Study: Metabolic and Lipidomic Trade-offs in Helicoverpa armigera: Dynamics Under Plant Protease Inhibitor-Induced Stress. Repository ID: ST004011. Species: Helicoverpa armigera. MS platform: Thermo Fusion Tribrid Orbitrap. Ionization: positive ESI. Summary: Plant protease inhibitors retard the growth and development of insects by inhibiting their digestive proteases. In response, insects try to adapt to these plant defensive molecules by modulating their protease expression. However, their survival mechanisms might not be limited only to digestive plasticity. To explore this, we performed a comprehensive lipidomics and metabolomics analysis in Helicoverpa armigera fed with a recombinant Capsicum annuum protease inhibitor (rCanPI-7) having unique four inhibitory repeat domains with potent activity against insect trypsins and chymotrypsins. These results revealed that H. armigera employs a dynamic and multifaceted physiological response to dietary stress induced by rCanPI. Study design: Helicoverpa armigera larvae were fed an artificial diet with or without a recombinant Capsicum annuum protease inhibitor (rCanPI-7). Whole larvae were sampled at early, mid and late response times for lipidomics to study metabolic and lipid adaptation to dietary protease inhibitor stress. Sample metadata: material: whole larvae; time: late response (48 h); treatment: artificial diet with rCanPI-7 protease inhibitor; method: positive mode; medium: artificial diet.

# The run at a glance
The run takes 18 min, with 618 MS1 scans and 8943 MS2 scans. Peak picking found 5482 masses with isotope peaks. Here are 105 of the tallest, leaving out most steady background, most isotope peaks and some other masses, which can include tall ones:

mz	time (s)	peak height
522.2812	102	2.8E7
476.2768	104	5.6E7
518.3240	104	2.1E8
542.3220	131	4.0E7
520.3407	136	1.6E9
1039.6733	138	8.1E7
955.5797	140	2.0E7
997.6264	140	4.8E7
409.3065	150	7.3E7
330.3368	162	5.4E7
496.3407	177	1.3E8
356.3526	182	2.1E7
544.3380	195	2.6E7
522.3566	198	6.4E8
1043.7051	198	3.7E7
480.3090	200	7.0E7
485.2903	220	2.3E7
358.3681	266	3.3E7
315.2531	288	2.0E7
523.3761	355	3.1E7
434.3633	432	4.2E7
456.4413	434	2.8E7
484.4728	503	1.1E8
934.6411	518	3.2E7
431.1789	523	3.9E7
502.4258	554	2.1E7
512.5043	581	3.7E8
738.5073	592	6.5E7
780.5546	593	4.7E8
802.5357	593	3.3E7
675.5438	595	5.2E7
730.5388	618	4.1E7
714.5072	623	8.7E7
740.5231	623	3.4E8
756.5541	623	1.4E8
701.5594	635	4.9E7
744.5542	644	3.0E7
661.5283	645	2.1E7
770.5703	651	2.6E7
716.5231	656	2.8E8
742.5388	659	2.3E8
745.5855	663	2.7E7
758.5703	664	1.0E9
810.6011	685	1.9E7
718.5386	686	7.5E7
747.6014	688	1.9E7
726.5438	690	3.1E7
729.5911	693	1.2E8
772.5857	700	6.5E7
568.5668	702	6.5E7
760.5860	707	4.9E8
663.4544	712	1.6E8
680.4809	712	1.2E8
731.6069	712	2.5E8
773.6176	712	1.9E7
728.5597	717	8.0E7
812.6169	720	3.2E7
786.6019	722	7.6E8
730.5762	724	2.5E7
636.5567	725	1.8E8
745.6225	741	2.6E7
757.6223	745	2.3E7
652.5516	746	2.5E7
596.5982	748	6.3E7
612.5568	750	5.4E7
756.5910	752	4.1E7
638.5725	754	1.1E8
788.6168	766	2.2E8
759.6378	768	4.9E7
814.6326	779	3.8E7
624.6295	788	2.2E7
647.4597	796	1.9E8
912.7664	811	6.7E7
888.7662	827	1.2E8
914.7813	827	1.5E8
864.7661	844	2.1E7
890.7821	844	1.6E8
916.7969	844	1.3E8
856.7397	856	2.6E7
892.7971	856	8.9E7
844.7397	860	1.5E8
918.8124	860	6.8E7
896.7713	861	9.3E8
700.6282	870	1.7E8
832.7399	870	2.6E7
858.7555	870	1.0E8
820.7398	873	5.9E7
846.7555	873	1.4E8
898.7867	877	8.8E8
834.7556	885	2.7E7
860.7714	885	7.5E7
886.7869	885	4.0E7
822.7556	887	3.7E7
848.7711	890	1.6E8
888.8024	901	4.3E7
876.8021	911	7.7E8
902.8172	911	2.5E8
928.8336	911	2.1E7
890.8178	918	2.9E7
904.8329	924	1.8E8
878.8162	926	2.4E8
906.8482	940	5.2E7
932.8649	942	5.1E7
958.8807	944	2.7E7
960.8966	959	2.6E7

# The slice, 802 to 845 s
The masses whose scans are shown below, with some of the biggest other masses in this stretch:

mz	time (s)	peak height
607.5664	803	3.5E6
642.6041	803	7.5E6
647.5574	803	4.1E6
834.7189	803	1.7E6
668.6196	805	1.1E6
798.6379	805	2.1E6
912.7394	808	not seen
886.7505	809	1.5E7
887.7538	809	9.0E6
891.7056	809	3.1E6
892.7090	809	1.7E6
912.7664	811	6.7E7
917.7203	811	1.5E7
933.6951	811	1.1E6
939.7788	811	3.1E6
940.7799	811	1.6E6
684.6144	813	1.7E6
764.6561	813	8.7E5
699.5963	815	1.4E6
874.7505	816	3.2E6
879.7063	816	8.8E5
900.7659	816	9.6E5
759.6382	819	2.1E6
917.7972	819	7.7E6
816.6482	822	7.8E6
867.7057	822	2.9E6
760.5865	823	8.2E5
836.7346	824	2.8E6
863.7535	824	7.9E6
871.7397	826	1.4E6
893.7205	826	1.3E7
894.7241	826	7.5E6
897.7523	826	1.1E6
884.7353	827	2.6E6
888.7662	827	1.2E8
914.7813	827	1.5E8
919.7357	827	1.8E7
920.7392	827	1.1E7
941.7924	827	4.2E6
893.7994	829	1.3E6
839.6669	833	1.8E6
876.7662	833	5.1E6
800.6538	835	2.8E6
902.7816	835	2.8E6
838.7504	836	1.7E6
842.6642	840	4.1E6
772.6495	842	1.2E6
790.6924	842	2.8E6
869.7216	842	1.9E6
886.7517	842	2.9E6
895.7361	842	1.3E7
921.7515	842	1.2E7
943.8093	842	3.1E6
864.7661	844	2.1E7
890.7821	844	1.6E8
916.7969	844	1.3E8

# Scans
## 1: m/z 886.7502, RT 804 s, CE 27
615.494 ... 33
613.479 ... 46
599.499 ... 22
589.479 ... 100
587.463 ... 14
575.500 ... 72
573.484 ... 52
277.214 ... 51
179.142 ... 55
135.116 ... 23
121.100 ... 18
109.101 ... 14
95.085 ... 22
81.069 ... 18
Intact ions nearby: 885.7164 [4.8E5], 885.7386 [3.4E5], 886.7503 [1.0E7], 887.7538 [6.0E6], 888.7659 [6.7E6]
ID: Best ion formula, uncertain: C55H100NO7+.
Peaks: 615.494: C39H67O5+; 613.479: C39H65O5+; 599.499: C39H67O4+; 589.479: C37H65O5+; 587.463: C37H63O5+; 575.500: C37H67O4+; 573.484: C37H65O4+; 277.214: C18H29O2+; 179.142: C12H19O+; 135.116: C10H15+; 121.100: C9H13+; 109.101: C8H13+; 95.085: C7H11+; 81.069: C6H9+

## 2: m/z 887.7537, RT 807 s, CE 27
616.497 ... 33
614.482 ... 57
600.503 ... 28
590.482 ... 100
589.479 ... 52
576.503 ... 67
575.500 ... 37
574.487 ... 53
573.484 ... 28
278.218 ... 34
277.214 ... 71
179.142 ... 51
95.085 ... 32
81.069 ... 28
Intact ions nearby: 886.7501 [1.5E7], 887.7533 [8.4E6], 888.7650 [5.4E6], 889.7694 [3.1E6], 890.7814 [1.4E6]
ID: Composition C55H100NO7+; not identified further. Estimated probability 0.92. Class: Glycerolipids. The selected precursor is its M+1 isotope peak.

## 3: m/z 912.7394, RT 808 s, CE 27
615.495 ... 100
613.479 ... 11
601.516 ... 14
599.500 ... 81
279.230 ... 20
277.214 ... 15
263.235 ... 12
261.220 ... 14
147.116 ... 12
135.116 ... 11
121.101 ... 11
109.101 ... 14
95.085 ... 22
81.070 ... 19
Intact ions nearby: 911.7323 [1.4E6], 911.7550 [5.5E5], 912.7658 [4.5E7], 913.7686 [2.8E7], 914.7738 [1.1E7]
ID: Best ion formula, uncertain: C55H100NaO8+.

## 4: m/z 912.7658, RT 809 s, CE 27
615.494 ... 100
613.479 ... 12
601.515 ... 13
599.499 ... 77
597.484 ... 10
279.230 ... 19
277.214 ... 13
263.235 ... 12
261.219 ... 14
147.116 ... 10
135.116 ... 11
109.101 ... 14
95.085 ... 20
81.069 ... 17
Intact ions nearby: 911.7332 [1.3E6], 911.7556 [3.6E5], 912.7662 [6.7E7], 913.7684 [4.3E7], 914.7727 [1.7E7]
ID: Best ion formula, uncertain: C55H103NNaO7+. This ion alone may not settle the call. Estimated probability 0.85.
Peaks: 613.479: C37H66NaO5+; 597.484: C37H66NaO4+; 279.230: C18H31O2+; 277.214: C18H29O2+; 263.235: C18H31O+; 261.219: C18H29O+; 147.116: C11H15+; 135.116: C10H15+; 109.101: C8H13+; 95.085: C7H11+; 81.069: C6H9+

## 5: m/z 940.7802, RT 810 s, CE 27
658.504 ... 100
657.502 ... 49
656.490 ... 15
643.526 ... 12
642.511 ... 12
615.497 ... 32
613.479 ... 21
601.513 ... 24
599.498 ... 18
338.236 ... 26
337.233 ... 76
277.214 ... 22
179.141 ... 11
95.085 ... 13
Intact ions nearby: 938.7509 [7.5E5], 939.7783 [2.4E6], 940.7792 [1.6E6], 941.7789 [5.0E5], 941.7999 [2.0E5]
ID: Small ions: 95.085 C7H11+. No formula scored well. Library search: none.

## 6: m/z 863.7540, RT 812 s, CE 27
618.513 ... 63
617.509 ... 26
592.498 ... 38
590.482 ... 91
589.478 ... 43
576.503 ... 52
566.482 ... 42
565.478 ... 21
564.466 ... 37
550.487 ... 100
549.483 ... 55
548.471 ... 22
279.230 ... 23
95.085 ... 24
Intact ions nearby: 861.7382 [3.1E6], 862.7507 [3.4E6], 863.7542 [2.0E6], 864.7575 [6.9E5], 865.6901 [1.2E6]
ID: Best ion formula, uncertain: C53H100NO7+. The selected precursor is its M+1 isotope peak.

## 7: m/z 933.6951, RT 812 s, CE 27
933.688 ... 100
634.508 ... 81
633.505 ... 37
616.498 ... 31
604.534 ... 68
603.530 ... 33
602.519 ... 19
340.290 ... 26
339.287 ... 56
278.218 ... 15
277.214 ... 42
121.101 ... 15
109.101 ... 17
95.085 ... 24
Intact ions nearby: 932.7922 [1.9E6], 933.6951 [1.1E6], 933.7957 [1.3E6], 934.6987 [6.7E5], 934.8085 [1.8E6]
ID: Best ion formula, uncertain: C55H99KNaO7+. This ion alone may not settle the call. Estimated probability 0.53. The spectrum may be mixed.
Peaks: 933.688: precursor; 633.505: C37H70NaO6+; 603.530: C37H72NaO4+; 339.287: C21H39O3+; 277.214: C18H29O2+; 121.101: C9H13+; 109.101: C8H13+; 95.085: C7H11+

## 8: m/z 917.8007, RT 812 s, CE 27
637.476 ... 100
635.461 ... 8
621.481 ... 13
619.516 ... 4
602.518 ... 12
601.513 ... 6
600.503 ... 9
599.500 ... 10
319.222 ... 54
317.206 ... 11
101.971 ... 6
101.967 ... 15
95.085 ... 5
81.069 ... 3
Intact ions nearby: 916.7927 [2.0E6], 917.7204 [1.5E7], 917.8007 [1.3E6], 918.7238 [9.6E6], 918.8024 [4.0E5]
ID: Composition C57H106NO7+; not identified further. The selected precursor is its M+1 isotope peak. The spectrum may be mixed.

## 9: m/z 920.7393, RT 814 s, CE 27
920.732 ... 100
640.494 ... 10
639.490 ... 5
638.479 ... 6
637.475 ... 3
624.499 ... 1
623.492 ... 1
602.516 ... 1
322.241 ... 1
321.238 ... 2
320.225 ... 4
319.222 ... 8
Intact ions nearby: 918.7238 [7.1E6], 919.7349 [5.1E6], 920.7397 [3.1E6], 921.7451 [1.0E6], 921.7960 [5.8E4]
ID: Best ion formula, uncertain: C57H100NaO7+. The selected precursor is its M+1 isotope peak.

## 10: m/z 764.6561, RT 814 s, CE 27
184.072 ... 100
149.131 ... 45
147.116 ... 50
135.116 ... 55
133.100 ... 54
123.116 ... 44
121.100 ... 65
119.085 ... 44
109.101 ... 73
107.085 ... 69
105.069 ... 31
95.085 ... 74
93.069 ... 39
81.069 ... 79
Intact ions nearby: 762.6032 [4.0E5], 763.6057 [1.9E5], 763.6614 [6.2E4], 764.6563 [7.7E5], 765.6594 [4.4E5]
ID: Small ions: 149.131 C11H17+, 147.116 C11H15+, 135.116 C10H15+, 133.100 C10H13+, 123.116 C9H15+, 121.100 C9H13+, 119.085 C9H11+, 109.101 C8H13+, 107.085 C8H11+, 105.069 C8H9+, 95.085 C7H11+, 93.069 C7H9+, 81.069 C6H9+. No formula scored well. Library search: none.

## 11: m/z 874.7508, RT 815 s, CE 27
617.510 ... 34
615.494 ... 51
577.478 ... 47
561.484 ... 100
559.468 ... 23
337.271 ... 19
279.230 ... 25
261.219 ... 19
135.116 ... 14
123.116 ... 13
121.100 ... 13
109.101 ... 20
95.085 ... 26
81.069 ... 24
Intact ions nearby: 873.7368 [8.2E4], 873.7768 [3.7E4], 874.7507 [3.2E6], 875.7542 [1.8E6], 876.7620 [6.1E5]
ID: Best ion formula, uncertain: C54H100NO7+.
Peaks: 617.510: C39H69O5+; 615.494: C39H67O5+; 577.478: C36H65O5+; 561.484: C36H65O4+; 559.468: C36H63O4+; 337.271: C21H37O3+; 279.230: C18H31O2+; 261.219: C18H29O+; 135.116: C10H15+; 123.116: C9H15+; 121.100: C9H13+; 109.101: C8H13+; 95.085: C7H11+; 81.069: C6H9+

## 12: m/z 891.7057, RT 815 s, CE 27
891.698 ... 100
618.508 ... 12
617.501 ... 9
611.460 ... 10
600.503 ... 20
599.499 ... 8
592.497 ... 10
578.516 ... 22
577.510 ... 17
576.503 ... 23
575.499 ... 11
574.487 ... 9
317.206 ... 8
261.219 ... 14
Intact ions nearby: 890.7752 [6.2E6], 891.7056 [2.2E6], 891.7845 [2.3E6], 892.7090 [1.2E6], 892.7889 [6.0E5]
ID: Best ion formula, uncertain: C55H96NaO7+. The spectrum may be mixed.

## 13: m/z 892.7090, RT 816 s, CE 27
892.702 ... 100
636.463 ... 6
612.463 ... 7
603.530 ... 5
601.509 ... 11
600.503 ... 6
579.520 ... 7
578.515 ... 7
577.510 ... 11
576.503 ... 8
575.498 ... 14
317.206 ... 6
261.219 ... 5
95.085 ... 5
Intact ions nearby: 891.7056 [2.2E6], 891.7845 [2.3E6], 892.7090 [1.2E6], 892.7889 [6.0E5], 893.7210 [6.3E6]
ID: Best ion formula, uncertain: C55H96NaO7+. The selected precursor is its M+1 isotope peak.

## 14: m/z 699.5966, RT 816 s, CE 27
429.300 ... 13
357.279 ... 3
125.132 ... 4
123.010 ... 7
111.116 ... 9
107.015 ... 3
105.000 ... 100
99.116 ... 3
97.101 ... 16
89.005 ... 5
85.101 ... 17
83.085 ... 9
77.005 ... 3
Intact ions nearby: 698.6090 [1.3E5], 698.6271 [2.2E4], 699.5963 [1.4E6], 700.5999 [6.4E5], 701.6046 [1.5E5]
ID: Best ion formula, uncertain: C42H83O5S+. Estimated probability 0.58.
Peaks: 429.300: C24H45O4S+; 125.132: C9H17+; 123.010: C3H7O3S+; 111.116: C8H15+; 105.000: C3H5O2S+; 97.101: C7H13+; 89.005: C3H5OS+; 85.101: C6H13+; 83.085: C6H11+
Structure candidates for C42H82O5S [M+H]+, most likely first: octadecyl 3-(3-octadecoxy-3-oxopropyl)sulfinylpropanoate, CCCCCCCCCCCCCCCCCCOC(=O)CCS(=O)CCC(=O)OCCCCCCCCCCCCCCCCCC (0.23); CC(C)CCCCCCCCCCCCCCCOC(=O)CC[S+]([O-])CCC(=O)OCCCCCCCCCCCCCCCC(C)C (in silico) (0.03); something else (0.74)

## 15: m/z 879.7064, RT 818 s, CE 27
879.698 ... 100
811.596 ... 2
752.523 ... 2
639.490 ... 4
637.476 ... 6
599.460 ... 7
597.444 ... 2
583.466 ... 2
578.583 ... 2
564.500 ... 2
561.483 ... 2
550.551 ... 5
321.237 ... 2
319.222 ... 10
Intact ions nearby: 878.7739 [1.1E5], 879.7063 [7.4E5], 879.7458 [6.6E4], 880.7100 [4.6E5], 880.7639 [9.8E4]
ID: Best ion formula, uncertain: C54H96NaO7+.
Peaks: 879.698: precursor; 639.490: C39H68NaO5+; 637.476: C39H66NaO5+; 599.460: C36H64NaO5+; 597.444: C36H62NaO5+; 321.237: C18H34NaO3+; 319.222: C18H32NaO3+

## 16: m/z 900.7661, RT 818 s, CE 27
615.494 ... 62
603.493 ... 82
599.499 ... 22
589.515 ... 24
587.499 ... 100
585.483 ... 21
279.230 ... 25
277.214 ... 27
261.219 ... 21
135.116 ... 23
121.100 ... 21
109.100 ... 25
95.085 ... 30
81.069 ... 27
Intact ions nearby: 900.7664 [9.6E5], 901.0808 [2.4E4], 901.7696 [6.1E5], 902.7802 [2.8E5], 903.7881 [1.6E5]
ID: Best ion formula, uncertain: C56H102NO7+. Estimated probability 0.87. Class: Glycerolipids.
Peaks: 615.494: C39H67O5+; 603.493: C38H67O5+; 599.499: C39H67O4+; 589.515: C38H69O4+; 587.499: C38H67O4+; 585.483: C38H65O4+; 279.230: C18H31O2+; 277.214: C18H29O2+; 261.219: C18H29O+; 135.116: C10H15+; 121.100: C9H13+; 109.100: C8H13+; 95.085: C7H11+; 81.069: C6H9+

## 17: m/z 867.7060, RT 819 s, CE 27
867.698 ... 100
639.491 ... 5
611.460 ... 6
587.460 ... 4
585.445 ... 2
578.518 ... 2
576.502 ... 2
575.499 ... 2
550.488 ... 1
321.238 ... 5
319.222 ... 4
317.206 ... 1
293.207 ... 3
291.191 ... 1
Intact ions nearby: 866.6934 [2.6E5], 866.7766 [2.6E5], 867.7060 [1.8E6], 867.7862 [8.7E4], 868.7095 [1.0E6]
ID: Best ion formula, uncertain: C53H96NaO7+.
Peaks: 867.698: precursor; 639.491: C39H68NaO5+; 611.460: C37H64NaO5+; 587.460: C35H64NaO5+; 585.445: C35H62NaO5+; 321.238: C18H34NaO3+; 319.222: C18H32NaO3+; 317.206: C18H30NaO3+; 293.207: C16H30NaO3+; 291.191: C16H28NaO3+

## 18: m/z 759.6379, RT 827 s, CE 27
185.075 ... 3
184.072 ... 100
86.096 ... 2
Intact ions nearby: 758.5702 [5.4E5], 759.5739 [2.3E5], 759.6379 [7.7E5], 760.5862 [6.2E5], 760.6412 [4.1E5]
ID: Lipid SM 38:1;O2 (C43H87N2O6P, [M+H]+); chains and positions are not fixed. Estimated probability 1.00.
Peaks: 184.072: C5H15NO4P+

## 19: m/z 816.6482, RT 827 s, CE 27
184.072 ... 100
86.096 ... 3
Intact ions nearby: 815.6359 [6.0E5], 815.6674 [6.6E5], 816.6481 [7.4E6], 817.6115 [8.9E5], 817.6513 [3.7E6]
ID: Likely formula C46H90NO8P ([M+H]+, ion C46H91NO8P+). Estimated probability 0.99. Class: Glycerophospholipids.
Peaks: 184.072: C5H15NO4P+

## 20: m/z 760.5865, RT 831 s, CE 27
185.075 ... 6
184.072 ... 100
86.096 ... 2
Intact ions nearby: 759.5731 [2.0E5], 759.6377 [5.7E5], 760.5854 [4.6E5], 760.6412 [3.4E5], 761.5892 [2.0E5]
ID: Likely formula C42H82NO8P ([M+H]+, ion C42H83NO8P+). Estimated probability 0.94. Class: Glycerophospholipids.
Peaks: 184.072: C5H15NO4P+

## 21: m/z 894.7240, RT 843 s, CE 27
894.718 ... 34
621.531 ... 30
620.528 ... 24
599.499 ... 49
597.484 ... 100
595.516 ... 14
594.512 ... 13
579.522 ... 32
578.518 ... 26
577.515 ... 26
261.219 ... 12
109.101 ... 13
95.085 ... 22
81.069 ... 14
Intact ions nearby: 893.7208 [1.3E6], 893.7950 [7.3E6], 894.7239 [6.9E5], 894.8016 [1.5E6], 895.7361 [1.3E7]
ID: Best ion formula, uncertain: C55H98NaO7+. The spectrum may be mixed.

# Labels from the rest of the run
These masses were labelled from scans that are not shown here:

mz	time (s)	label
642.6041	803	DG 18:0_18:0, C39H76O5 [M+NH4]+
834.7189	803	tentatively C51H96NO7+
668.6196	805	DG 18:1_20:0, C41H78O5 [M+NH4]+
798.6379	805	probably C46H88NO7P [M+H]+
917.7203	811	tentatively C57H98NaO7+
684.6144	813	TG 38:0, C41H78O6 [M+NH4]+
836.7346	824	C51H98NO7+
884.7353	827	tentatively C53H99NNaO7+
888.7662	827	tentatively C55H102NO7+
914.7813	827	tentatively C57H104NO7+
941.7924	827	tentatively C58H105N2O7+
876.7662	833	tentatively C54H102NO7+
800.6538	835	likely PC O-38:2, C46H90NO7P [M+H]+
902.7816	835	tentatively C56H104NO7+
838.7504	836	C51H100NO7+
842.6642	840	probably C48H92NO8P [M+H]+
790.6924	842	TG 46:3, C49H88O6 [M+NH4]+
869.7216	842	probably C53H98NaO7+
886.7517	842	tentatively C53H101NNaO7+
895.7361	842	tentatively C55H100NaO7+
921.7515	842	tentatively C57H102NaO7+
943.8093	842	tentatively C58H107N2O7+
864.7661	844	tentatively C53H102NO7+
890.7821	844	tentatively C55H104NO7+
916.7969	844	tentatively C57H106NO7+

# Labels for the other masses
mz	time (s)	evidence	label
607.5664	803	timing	probably [M+H-H2O]+ of the molecule that gives 642.6041 (DG 18:0_18:0)
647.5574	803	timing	probably [M+Na]+ of the molecule that gives 642.6041 (DG 18:0_18:0)
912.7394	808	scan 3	perhaps an isotope peak of C55H100NaO8+ (not in the survey scan, so doubtful)
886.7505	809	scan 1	tentatively C55H100NO7+
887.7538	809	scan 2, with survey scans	probably an isotope peak of 886.7505
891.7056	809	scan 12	tentatively C55H96NaO7+ (the spectrum may be mixed)
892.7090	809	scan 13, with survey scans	probably an isotope peak of 891.7056
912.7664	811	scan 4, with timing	tentatively C55H103NNaO7+, though it may just be [M+NH4]+ of the molecule that gives 917.7203 (tentatively C57H98O7)
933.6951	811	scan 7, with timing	tentatively C55H99KNaO7+ (the spectrum may be mixed), though it may just be [M+K]+ of the molecule that gives 917.7203 (tentatively C57H98O7)
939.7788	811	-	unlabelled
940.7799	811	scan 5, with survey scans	probably an isotope peak of 939.7788
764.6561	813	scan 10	unlabelled
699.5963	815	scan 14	tentatively C42H83O5S+
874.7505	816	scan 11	tentatively C54H100NO7+
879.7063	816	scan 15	tentatively C54H96NaO7+
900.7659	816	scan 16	tentatively C56H102NO7+
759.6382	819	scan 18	SM 38:1;O2, C43H87N2O6P [M+H]+
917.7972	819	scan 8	perhaps an isotope peak of C57H106NO7+
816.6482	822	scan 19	probably C46H90NO8P [M+H]+
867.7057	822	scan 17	tentatively C53H96NaO7+
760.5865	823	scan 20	probably C42H82NO8P [M+H]+
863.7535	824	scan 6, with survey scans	probably an isotope peak of 862.7501
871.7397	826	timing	probably [M+H]+ of the molecule that gives 888.7662 (tentatively C55H98O7)
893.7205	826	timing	probably [M+Na]+ of the molecule that gives 888.7662 (tentatively C55H98O7)
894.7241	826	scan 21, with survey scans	probably an isotope peak of 893.7205
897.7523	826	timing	probably [M+H]+ of the molecule that gives 914.7813 (tentatively C57H100O7)
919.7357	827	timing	probably [M+Na]+ of the molecule that gives 914.7813 (tentatively C57H100O7)
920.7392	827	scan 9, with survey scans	probably an isotope peak of 919.7357
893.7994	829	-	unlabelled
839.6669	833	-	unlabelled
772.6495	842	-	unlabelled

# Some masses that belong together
- At 803 s, 3 masses probably come from one molecule, DG 18:0_18:0 (C39H76O5): 642.6041 [M+NH4]+, 647.5574 [M+Na]+ and 607.5664 [M+H-H2O]+.
- At 827 s, 3 masses probably come from one molecule, C57H100O7: 914.7813 [M+NH4]+, 897.7523 [M+H]+ and 919.7357 [M+Na]+.
- At 827 s, 3 masses probably come from one molecule, C55H98O7: 888.7662 [M+NH4]+, 871.7397 [M+H]+ and 893.7205 [M+Na]+.